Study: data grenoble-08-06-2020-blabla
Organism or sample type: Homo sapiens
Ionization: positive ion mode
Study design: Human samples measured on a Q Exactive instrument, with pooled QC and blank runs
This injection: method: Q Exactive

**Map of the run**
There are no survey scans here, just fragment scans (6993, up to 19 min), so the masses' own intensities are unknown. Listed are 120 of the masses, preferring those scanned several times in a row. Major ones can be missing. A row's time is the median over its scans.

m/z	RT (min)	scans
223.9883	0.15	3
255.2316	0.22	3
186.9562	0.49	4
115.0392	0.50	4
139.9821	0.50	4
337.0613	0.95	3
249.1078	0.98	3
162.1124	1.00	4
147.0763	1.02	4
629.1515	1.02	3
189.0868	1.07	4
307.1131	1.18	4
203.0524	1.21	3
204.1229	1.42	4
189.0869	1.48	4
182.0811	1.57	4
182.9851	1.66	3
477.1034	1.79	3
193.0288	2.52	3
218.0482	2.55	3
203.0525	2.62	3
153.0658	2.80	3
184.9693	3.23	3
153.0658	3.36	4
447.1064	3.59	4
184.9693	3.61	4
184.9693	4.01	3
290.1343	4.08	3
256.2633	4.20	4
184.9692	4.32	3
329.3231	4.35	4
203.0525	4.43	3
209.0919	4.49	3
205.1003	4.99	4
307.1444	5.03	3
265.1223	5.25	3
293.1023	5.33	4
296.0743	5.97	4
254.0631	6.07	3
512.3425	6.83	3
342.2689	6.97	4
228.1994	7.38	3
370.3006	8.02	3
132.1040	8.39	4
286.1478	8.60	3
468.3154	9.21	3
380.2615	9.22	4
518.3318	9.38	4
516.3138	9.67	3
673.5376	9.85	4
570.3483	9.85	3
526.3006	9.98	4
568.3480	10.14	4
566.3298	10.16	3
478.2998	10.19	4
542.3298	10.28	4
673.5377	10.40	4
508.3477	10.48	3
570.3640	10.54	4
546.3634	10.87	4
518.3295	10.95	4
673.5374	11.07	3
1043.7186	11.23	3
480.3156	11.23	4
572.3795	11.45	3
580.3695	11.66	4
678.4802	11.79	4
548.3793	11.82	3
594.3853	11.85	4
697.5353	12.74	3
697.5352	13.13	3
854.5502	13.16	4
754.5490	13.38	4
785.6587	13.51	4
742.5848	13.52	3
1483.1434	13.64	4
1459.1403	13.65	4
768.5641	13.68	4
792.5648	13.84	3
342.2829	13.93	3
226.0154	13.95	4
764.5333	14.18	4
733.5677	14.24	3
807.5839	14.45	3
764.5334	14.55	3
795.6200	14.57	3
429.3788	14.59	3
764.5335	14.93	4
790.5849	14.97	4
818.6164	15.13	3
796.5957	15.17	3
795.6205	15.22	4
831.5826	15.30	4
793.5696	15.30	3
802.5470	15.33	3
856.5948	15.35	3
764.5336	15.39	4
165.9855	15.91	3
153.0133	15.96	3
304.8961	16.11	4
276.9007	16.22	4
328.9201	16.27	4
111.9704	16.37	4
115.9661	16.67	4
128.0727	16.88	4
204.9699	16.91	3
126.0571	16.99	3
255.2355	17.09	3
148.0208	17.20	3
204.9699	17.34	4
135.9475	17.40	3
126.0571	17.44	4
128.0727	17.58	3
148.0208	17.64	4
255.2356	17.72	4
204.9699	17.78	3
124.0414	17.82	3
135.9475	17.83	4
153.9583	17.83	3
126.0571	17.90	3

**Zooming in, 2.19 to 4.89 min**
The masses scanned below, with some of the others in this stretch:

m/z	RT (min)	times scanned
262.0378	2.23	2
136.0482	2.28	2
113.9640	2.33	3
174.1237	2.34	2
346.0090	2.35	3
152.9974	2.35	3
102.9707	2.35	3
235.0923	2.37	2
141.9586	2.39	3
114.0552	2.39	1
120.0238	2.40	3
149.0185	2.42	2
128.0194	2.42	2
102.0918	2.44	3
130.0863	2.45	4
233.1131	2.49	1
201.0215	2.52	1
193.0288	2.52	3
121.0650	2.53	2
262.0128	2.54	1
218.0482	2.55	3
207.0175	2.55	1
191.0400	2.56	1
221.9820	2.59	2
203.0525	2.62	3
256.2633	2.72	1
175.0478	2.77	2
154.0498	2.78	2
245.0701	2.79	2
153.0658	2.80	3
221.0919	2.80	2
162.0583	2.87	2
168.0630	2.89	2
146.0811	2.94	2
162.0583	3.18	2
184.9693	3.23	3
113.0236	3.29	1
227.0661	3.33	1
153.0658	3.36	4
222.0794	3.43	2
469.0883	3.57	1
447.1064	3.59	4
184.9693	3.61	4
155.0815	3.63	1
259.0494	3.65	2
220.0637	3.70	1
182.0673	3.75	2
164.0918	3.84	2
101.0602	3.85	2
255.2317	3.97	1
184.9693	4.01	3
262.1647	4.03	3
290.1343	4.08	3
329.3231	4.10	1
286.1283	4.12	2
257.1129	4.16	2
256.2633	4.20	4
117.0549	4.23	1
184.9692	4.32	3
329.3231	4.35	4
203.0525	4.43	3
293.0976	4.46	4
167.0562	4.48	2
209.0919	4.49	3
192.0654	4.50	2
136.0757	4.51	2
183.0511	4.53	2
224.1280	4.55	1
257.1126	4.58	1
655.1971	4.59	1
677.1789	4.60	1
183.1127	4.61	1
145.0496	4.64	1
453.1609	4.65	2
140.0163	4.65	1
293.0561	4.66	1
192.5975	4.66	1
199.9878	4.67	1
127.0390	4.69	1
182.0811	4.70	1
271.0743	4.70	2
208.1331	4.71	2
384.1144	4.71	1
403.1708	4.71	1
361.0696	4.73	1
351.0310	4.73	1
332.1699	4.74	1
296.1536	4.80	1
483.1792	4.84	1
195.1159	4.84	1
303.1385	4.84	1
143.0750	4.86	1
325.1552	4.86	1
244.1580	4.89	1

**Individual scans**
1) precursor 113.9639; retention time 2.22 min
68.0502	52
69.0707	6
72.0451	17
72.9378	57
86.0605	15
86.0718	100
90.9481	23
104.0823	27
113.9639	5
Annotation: Probably not a sample metabolite as such: iron adduct ion, FeC2H4NO+. This scan alone may not settle the call. Estimated probability 0.95.

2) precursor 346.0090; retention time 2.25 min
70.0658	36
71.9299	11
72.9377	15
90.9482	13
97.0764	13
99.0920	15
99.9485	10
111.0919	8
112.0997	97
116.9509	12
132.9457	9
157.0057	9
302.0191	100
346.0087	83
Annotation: Probably not a sample metabolite as such: iron adduct ion, FeC10H14N2O8+. Estimated probability 0.67.

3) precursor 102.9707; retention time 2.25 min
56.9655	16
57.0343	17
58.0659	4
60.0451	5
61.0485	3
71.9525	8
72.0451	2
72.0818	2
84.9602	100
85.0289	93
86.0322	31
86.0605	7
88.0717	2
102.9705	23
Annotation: Likely inorganic or metal-containing ion. Estimated probability 0.80.

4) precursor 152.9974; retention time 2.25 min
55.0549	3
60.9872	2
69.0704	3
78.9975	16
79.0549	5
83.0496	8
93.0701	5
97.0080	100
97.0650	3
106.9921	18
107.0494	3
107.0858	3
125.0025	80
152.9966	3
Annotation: Likely metal adduct ion. Estimated probability 0.77.

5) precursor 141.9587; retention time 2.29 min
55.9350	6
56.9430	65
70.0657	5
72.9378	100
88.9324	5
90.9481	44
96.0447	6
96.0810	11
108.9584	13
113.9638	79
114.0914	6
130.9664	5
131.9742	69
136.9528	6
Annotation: Likely inorganic or metal-containing ion. Estimated probability 0.80.

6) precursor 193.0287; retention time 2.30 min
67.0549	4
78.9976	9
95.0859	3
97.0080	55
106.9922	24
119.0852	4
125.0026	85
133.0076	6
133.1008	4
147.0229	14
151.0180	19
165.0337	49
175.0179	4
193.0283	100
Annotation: Losses from the precursor: CO to 165.0337, C2H2O to 151.0180, CH2O2 to 147.0229. No formula scored well. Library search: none.

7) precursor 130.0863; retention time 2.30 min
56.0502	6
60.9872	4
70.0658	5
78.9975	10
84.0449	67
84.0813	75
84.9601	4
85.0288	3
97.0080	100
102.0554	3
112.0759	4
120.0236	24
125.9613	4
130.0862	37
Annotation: Ion formula C6H12NO2+; adduct and structure open. Estimated probability 1.00.
Peak formulas, by exact mass: 56.0502 C3H6N+ (loss of C3H6O2) | 70.0658 C4H8N+ (loss of C2H4O2) | 84.0449 C4H6NO+ (loss of C2H6O) | 84.0813 C5H10N+ (loss of CH2O2) | 130.0862 precursor
Ranked candidates for C6H11NO2 [M+H]+: Pipecolic acid, O=C(O)C1CCCCN1 0.29 | 2-iminohexanoic acid, CCCCC(=N)C(=O)O 0.04 | 2-imino-3-methylpentanoic acid, CCC(C)C(=N)C(=O)O 0.03 | other 0.64

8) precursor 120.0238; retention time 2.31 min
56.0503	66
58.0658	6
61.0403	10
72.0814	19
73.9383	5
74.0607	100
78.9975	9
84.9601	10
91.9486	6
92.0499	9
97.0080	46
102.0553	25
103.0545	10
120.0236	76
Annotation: No formula scored well. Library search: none.

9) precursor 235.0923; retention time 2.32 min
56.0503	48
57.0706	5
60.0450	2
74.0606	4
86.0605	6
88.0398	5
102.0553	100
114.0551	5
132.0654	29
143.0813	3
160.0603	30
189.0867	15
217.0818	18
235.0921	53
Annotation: [M+H]+ of C8H14N2O6, probably Ethylenediaminetriacetic acid, O=C(O)CNCCN(CC(=O)O)CC(=O)O. Estimated probability 0.71. Likely class: Carboxylic acids and derivatives.
Peak formulas, by exact mass: 56.0503 C3H6N+ | 57.0706 C4H9+ | 74.0606 C3H8NO+ | 86.0605 C4H8NO+ | 88.0398 C3H6NO2+ | 102.0553 C4H8NO2+ (*CCNCC(=O)O) | 114.0551 C5H8NO2+ | 132.0654 C5H10NO3+ | 160.0603 C6H10NO4+ (*CCN(CC(=O)O)CC(=O)O) | 189.0867 C7H13N2O4+ (loss of CH2O2) | 217.0818 C8H13N2O5+ (loss of H2O) | 235.0921 precursor
Ranked candidates for C8H14N2O6 [M+H]+: Ethylenediaminetriacetic acid, O=C(O)CNCCN(CC(=O)O)CC(=O)O 0.71 | other 0.29

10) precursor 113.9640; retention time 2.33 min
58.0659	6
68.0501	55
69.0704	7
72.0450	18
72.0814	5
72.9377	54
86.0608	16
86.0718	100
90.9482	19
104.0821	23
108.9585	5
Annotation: Probably not a sample metabolite as such: iron adduct ion, FeC2H4NO+. Estimated probability 0.97.

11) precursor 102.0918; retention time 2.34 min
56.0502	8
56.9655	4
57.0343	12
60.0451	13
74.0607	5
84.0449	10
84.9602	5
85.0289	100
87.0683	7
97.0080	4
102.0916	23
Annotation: Ion formula C5H12NO+; adduct and structure open. Much of the strong signal is not assigned to this ion.

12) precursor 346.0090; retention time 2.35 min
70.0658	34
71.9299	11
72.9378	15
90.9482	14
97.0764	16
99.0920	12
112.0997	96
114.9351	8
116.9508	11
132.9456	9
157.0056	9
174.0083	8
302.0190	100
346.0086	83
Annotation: Probably not a sample metabolite as such: iron adduct ion, FeC10H14N2O8+. Estimated probability 0.67.

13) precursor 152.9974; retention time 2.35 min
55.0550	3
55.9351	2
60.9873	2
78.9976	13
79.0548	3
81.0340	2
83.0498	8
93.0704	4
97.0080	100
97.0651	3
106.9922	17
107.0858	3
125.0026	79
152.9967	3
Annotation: Likely metal adduct ion. Estimated probability 0.77.

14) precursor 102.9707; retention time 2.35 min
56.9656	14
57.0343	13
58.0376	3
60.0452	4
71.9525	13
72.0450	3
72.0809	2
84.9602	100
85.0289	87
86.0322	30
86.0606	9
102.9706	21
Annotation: Losses from the precursor: H2O to 84.9602, CH2O2 to 56.9656. No formula scored well. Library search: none.

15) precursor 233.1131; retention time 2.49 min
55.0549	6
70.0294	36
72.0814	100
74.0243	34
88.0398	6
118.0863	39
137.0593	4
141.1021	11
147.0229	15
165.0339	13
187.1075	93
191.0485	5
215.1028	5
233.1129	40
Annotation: C9H17N2O5+; most likely C9H16N2O5 as [M+H]+. No structure assigned. Estimated probability 0.96.
Peak formulas, by exact mass: 55.0549 C4H7+ | 70.0294 C3H4NO+ | 72.0814 C4H10N+ | 74.0243 C2H4NO2+ | 88.0398 C3H6NO2+ | 118.0863 C5H12NO2+ | 141.1021 C7H13N2O+ (loss of C2H4O4) | 187.1075 C8H15N2O3+ (loss of CH2O2) | 215.1028 C9H15N2O4+ (loss of H2O) | 233.1129 precursor
Ranked candidates for C9H16N2O5 [M+H]+: CC(C)C(NC(=O)CC(N)C(=O)O)C(=O)O 0.46 | Aspartyl-Valine, CC(C)C(NC(=O)C(N)CC(=O)O)C(=O)O 0.17 | other 0.37

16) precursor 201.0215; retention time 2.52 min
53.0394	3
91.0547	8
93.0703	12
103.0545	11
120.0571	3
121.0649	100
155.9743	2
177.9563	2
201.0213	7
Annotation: Ion formula C8H9O4S+; adduct and structure open. Estimated probability 0.92.
Peak formulas, by exact mass: 91.0547 C7H7+ | 93.0703 C7H9+ | 103.0545 C8H7+ (loss of H2O4S) | 121.0649 C8H9O+ (loss of SO3) | 201.0213 precursor

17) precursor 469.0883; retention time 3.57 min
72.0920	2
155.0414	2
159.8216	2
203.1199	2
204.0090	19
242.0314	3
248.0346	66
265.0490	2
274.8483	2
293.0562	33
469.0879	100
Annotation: C17H22N2NaO10S+; most likely C17H22N2O10S as [M+Na]+. No structure assigned. Estimated probability 0.90. Likely class: Carboxylic acids and derivatives. Another ion of the same compound would help confirm this.
Peak formulas, by exact mass: 293.0562 C16H9N2O4+ | 469.0879 precursor

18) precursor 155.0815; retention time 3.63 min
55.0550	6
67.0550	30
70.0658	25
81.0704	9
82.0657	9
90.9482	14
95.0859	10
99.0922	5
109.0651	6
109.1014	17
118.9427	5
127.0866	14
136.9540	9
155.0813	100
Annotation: Ion formula C7H11N2O2+; adduct and structure open. Estimated probability 0.99.
Peak formulas, by exact mass: 55.0550 C4H7+ | 67.0550 C5H7+ (loss of C2H4N2O2) | 70.0658 C4H8N+ (loss of C3H3NO2) | 81.0704 C6H9+ (loss of CH2N2O2) | 82.0657 C5H8N+ (loss of C2H3NO2) | 99.0922 C5H11N2+ (loss of C2O2) | 127.0866 C6H11N2O+ (loss of CO) | 155.0813 precursor

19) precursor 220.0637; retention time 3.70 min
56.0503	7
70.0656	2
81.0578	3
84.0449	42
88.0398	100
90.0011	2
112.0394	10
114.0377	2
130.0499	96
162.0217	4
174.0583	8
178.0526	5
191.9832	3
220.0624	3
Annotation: C8H14NO4S+; most likely C8H13NO4S as [M+H]+. No structure assigned. Estimated probability 0.97. Likely class: Carboxylic acids and derivatives.
Peak formulas, by exact mass: 56.0503 C3H6N+ | 84.0449 C4H6NO+ | 88.0398 C3H6NO2+ | 112.0394 C5H6NO2+ | 130.0499 C5H8NO3+ (loss of C3H6OS) | 174.0583 C7H12NO2S+ (loss of CH2O2) | 220.0624 precursor
Ranked candidates for C8H13NO4S [M+H]+: N-acetylalliin, C=CCS(=O)CC(NC(C)=O)C(=O)O 0.13 | other 0.87

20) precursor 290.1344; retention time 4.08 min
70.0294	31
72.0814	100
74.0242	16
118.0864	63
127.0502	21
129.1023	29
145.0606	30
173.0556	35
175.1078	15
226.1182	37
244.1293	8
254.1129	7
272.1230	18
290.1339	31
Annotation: C11H20N3O6+; most likely C11H19N3O6 as [M+H]+. No structure assigned. Estimated probability 0.99.
Peak formulas, by exact mass: 70.0294 C3H4NO+ | 72.0814 C4H10N+ | 74.0242 C2H4NO2+ | 118.0864 C5H12NO2+ | 127.0502 C5H7N2O2+ | 129.1023 C6H13N2O+ | 145.0606 C5H9N2O3+ | 173.0556 C6H9N2O4+ | 175.1078 C7H15N2O3+ | 226.1182 C10H16N3O3+ (loss of CH2O2 + H2O) | 244.1293 C10H18N3O4+ (loss of CH2O2) | 290.1339 precursor
Ranked candidates for C11H19N3O6 [M+H]+: Asp-Gly-Val, CC(C)C(NC(=O)CNC(=O)C(N)CC(=O)O)C(=O)O 0.14 | CC(C)C(NC(=O)CNC(=O)CC(N)C(=O)O)C(=O)O (in silico) 0.04 | other 0.82

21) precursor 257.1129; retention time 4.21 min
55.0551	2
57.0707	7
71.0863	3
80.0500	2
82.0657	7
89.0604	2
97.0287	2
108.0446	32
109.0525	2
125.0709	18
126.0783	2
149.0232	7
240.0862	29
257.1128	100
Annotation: C11H17N2O5+; most likely C11H16N2O5 as [M+H]+. No structure assigned. Estimated probability 0.78.
Peak formulas, by exact mass: 55.0551 C4H7+ | 57.0707 C4H9+ | 71.0863 C5H11+ | 80.0500 C5H6N+ | 82.0657 C5H8N+ | 89.0604 C4H9O2+ | 97.0287 C5H5O2+ | 108.0446 C6H6NO+ | 125.0709 C6H9N2O+ | 149.0232 C8H5O3+ | 240.0862 C11H14NO5+ (loss of NH3) | 257.1128 precursor
Ranked candidates for C11H16N2O5 [M+H]+: 1-(beta-Ribofuranosyl)-1,4-dihydronicotinamide, NC(=O)C1=CN(C2OC(CO)C(O)C2O)C=CC1 0.49 | O=C(NC1OC(CO)C(O)C1O)C1=CN=CCC1 0.04 | NC(=O)C1=CN(C2(O)COC(CO)C2O)C=CC1 0.03 | other 0.44

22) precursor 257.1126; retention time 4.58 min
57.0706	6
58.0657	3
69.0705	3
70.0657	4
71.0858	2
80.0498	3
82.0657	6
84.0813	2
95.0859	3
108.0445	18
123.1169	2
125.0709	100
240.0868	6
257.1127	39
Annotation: C11H17N2O5+; most likely C11H16N2O5 as [M+H]+. No structure assigned. Estimated probability 0.79.
Peak formulas, by exact mass: 57.0706 C4H9+ | 82.0657 C5H8N+ | 108.0445 C6H6NO+ | 125.0709 C6H9N2O+ | 240.0868 C11H14NO5+ (loss of NH3) | 257.1127 precursor
Ranked candidates for C11H16N2O5 [M+H]+: 1-(beta-Ribofuranosyl)-1,4-dihydronicotinamide, NC(=O)C1=CN(C2OC(CO)C(O)C2O)C=CC1 0.37 | O=C(NC1OC(CO)C(O)C1O)C1C=NC=CC1 0.07 | NC(=O)C1=CN(C2(O)COC(CO)C2O)C=CC1 0.04 | NC(=O)C1(C2OC(CO)C(O)C2O)C=CC=NC1 0.03 | other 0.49

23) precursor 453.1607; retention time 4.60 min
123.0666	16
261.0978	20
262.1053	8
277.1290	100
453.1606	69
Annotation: C19H25N4O9+; most likely C19H24N4O9 as [M+H]+. No structure assigned. Estimated probability 0.90.
Peak formulas, by exact mass: 123.0666 C5H7N4+ | 277.1290 C12H21O7+ | 453.1606 precursor

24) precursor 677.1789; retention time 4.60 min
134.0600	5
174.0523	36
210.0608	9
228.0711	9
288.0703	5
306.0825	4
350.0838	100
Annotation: Ion formula C28H34N2NaO16+; adduct and structure open. Estimated probability 0.92. Likely class: Organooxygen compounds.
Peak formulas, by exact mass: 134.0600 C8H8NO+ | 174.0523 C8H9NNaO2+ | 210.0608 C6H12NO7+ | 228.0711 C6H14NO8+ | 288.0703 C9H15NNaO8+ | 306.0825 C11H16NO9+

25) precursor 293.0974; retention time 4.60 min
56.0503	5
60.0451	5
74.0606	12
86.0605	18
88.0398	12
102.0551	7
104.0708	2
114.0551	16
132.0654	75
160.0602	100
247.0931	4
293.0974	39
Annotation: Neutral formula C10H16N2O8 ([M+H]+); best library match EDTA, SMILES O=C(O)CN(CCN(CC(=O)O)CC(=O)O)CC(=O)O. Class: Carboxylic acids and derivatives.
Peak formulas, by exact mass: 56.0503 C3H6N+ | 60.0451 C2H6NO+ | 74.0606 C3H8NO+ | 86.0605 C4H8NO+ | 88.0398 C3H6NO2+ | 102.0551 C4H8NO2+ | 104.0708 C4H10NO2+ | 114.0551 C5H8NO2+ | 132.0654 C5H10NO3+ | 160.0602 C6H10NO4+ (*CCN(CC(=O)O)CC(=O)O) | 247.0931 C9H15N2O6+ (loss of CH2O2) | 293.0974 precursor

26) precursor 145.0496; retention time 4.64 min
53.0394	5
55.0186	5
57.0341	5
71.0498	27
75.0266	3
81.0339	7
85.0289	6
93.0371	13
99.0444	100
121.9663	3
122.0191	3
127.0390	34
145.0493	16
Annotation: Ion formula C6H9O4+; adduct and structure open. Estimated probability 1.00.
Peak formulas, by exact mass: 53.0394 C4H5+ (loss of C2H4O4) | 55.0186 C3H3O+ (loss of C3H6O3) | 57.0341 C3H5O+ (loss of C3H4O3) | 71.0498 C4H7O+ (loss of C2H2O3) | 81.0339 C5H5O+ (loss of CH2O2 + H2O) | 85.0289 C4H5O2+ (loss of C2H4O2) | 99.0444 C5H7O2+ (loss of CH2O2) | 127.0390 C6H7O3+ (loss of H2O) | 145.0493 precursor

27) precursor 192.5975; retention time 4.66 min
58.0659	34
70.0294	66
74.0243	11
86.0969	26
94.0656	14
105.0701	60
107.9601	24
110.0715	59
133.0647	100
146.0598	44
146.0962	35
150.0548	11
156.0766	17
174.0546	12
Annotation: No formula scored well. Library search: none.

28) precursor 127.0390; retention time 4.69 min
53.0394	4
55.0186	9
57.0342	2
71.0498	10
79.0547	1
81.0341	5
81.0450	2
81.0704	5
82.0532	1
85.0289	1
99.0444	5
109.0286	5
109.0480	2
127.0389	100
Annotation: Ion formula C6H7O3+; adduct and structure open. Estimated probability 1.00.
Peak formulas, by exact mass: 53.0394 C4H5+ (loss of C2H2O3) | 55.0186 C3H3O+ (loss of C3H4O2) | 57.0342 C3H5O+ (loss of C3H2O2) | 71.0498 C4H7O+ (loss of C2O2) | 81.0341 C5H5O+ (loss of CH2O2) | 85.0289 C4H5O2+ (loss of C2H2O) | 99.0444 C5H7O2+ (loss of CO) | 109.0286 C6H5O2+ (loss of H2O) | 127.0389 precursor

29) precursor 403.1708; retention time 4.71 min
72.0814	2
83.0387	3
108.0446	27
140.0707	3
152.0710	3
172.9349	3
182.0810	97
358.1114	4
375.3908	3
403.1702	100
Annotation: C17H27N2O9+; most likely C17H23NO9 as [M+NH4]+. No structure assigned. Estimated probability 0.82. Likely class: Organooxygen compounds.
Peak formulas, by exact mass: 108.0446 C6H6NO+ | 182.0810 C9H12NO3+ | 403.1702 precursor
Ranked candidates for C17H23NO9 [M+NH4]+: CCOC(=O)C1OC(Oc2ccc(NC(C)=O)cc2OC)C(O)C(O)C1O (in silico) 0.12 | other 0.88

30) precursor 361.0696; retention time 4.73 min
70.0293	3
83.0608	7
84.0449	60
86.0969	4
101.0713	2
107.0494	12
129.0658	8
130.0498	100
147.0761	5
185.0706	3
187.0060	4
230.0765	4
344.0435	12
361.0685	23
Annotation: C13H17N2O8S+; most likely C13H16N2O8S as [M+H]+. No structure assigned. Estimated probability 0.99.
Peak formulas, by exact mass: 83.0608 C4H7N2+ | 84.0449 C4H6NO+ | 86.0969 C5H12N+ | 107.0494 C7H7O+ | 129.0658 C5H9N2O2+ | 130.0498 C5H8NO3+ | 147.0761 C5H11N2O3+ | 344.0435 C13H14NO8S+ (loss of NH3) | 361.0685 precursor
Ranked candidates for C13H16N2O8S [M+H]+: NC(=O)CCC(NC(=O)Cc1ccc(OS(=O)(=O)O)cc1)C(=O)O (in silico) 0.21 | other 0.79

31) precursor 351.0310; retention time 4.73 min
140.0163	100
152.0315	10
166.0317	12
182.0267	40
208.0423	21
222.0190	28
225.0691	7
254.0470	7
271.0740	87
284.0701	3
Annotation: C11H15N2O7S2+; most likely C11H14N2O7S2 as [M+H]+. No structure assigned. Estimated probability 0.98. Likely class: Carboxylic acids and derivatives.
Peak formulas, by exact mass: 140.0163 C6H6NOS+ | 166.0317 C8H8NOS+ | 182.0267 C8H8NO2S+ | 208.0423 C10H10NO2S+ | 225.0691 C10H13N2O2S+
Ranked candidates for C11H14N2O7S2 [M+H]+: CC(=O)Nc1ccc(OS(=O)(=O)O)c(SCC(N)C(=O)O)c1 (in silico) 0.20 | other 0.80

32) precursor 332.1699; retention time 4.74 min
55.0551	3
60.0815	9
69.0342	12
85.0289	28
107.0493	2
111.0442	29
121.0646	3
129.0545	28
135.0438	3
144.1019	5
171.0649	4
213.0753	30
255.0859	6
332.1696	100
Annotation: Likely the lipid CAR 8:2;O3 (C15H25NO7, [M+H]+). Estimated probability 0.73.
Peak formulas, by exact mass: 55.0551 C4H7+ | 60.0815 C3H10N+ | 69.0342 C4H5O+ | 85.0289 C4H5O2+ | 107.0493 C7H7O+ | 111.0442 C6H7O2+ | 121.0646 C8H9O+ | 129.0545 C6H9O3+ | 135.0438 C8H7O2+ | 144.1019 C7H14NO2+ | 171.0649 C8H11O4+ | 213.0753 C10H13O5+ | 255.0859 C12H15O6+ | 332.1696 precursor

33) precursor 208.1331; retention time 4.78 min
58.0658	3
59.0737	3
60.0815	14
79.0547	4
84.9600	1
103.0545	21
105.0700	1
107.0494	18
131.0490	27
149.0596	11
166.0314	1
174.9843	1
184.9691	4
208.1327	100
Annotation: Level 3: C12H17NO2 | [M+H]+ | Phenylalanine betaine or isomer | C[N+](C)(C)C(Cc1ccccc1)C(=O)[O-]. Class: Organic acids and derivatives / Carboxylic acids and derivatives.
Peak formulas, by exact mass: 58.0658 C3H8N+ | 60.0815 C3H10N+ | 79.0547 C6H7+ | 103.0545 C8H7+ | 107.0494 C7H7O+ | 131.0490 C9H7O+ | 208.1327 precursor

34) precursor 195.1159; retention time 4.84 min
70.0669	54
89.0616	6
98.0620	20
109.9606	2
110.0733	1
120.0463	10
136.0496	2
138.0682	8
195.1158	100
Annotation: Best ion formula, uncertain: C7H19N2O2S+. Another ion of the same compound would help confirm this.

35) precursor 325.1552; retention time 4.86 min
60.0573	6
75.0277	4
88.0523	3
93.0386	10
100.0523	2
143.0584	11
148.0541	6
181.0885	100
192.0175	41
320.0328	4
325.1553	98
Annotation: Tentative formulas, best first: C16H22FN2O4+, score 0.76. Top candidate: [M+H]+ of C16H21FN2O4. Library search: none.

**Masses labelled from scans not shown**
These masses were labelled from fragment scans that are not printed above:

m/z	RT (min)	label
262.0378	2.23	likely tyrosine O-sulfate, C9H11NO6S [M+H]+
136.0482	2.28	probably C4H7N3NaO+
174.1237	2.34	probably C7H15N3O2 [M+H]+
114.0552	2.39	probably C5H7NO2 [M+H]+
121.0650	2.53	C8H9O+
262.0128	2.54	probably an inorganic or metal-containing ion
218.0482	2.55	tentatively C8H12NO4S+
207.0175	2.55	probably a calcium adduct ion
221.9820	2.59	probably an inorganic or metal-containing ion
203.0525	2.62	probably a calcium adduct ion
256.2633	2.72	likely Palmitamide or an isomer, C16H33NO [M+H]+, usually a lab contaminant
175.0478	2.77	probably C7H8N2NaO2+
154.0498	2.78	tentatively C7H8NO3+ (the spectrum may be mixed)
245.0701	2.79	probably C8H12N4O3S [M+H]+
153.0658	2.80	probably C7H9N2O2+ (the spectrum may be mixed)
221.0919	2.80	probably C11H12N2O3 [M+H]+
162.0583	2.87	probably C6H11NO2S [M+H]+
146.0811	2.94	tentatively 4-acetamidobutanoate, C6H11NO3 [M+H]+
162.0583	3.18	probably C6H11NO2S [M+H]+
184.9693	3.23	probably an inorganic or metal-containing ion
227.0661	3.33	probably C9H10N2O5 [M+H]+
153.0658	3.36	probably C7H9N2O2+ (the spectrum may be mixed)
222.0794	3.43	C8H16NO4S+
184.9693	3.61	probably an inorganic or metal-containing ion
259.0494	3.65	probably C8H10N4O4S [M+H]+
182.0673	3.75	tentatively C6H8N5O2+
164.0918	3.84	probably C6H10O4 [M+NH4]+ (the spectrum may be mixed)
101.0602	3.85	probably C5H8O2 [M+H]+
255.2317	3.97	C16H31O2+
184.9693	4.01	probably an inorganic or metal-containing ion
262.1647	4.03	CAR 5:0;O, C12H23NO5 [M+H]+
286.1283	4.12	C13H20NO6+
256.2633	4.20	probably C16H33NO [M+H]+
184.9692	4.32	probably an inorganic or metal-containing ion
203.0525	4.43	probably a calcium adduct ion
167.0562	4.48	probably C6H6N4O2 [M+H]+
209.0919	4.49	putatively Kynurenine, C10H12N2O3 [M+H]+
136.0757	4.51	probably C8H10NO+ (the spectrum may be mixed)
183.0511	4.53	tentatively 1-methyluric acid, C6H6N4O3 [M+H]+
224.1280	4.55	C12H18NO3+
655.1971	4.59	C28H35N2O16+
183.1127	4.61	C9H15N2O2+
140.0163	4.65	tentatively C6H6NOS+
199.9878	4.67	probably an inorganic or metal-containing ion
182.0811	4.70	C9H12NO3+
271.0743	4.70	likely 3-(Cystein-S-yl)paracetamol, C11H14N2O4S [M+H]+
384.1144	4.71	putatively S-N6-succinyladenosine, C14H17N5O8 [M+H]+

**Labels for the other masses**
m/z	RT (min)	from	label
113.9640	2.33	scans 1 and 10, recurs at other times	probably an iron adduct ion (perhaps background, or a peak's tail)
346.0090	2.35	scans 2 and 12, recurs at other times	probably an iron adduct ion (perhaps background, or a peak's tail)
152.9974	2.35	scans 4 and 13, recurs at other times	probably a metal adduct ion (perhaps background, or a peak's tail)
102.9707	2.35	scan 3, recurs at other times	probably an inorganic or metal-containing ion (perhaps background, or a peak's tail)
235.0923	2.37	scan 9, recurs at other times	likely Ethylenediaminetriacetic acid, C8H14N2O6 [M+H]+ (perhaps background, or a peak's tail)
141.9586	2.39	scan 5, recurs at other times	probably an inorganic or metal-containing ion (perhaps background, or a peak's tail)
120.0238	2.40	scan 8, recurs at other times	unassigned (perhaps background, or a peak's tail)
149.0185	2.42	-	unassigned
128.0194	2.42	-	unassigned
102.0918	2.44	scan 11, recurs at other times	probably C5H12NO+ (the spectrum may be mixed) (perhaps background, or a peak's tail)
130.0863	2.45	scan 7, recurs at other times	C6H12NO2+ (perhaps background, or a peak's tail)
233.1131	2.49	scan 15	probably C9H16N2O5 [M+H]+
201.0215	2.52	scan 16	C8H9O4S+
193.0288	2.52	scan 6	unassigned
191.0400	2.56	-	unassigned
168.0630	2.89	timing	probably [M+Na]+ of the molecule that gives 146.0811 (tentatively 4-acetamidobutanoate)
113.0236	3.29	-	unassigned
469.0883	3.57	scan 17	probably C17H22N2O10S [M+Na]+
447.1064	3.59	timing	probably [M+H]+ of the molecule that gives 469.0883 (C17H22N2O10S)
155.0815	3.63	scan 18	C7H11N2O2+
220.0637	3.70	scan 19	probably C8H13NO4S [M+H]+
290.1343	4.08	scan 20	probably C11H19N3O6 [M+H]+
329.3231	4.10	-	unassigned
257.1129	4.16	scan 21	probably C11H16N2O5 [M+H]+
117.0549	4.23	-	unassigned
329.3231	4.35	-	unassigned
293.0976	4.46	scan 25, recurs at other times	putatively EDTA, C10H16N2O8 [M+H]+, usually a lab contaminant (perhaps background, or a peak's tail)
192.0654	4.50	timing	probably [M+H-NH3]+ of the molecule that gives 209.0919 (putatively Kynurenine)
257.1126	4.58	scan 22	probably C11H16N2O5 [M+H]+
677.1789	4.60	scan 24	C28H34N2NaO16+
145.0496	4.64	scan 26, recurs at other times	C6H9O4+ (perhaps background, or a peak's tail)
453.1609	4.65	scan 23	probably C19H24N4O9 [M+H]+
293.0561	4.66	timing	probably [M+Na]+ of the molecule that gives 271.0743 (likely 3-(Cystein-S-yl)paracetamol)
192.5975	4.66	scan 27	unassigned
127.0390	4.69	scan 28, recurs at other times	C6H7O3+ (perhaps background, or a peak's tail)
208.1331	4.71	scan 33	tentatively Phenylalanine betaine or an isomer, C12H17NO2 [M+H]+
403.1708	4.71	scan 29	probably C17H23NO9 [M+NH4]+
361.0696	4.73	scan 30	probably C13H16N2O8S [M+H]+
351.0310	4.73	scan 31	probably C11H14N2O7S2 [M+H]+
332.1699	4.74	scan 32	likely CAR 8:2;O3, C15H25NO7 [M+H]+
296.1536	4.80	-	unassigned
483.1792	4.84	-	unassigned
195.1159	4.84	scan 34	tentatively C7H19N2O2S+
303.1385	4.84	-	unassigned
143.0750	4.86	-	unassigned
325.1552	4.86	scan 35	unassigned
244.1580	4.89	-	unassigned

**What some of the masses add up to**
- At 2.94 min, 2 masses probably come from one molecule, tentatively 4-acetamidobutanoate (C6H11NO3): 146.0811 [M+H]+ and 168.0630 [M+Na]+.
- At 3.57 min, 2 masses probably come from one molecule, C17H22N2O10S: 469.0883 [M+Na]+ and 447.1064 [M+H]+.
- At 4.49 min, 2 masses probably come from one molecule, putatively Kynurenine (C10H12N2O3): 209.0919 [M+H]+ and 192.0654 [M+H-NH3]+.
- At 4.70 min, 2 masses probably come from one molecule, likely 3-(Cystein-S-yl)paracetamol (C11H14N2O4S): 271.0743 [M+H]+ and 293.0561 [M+Na]+.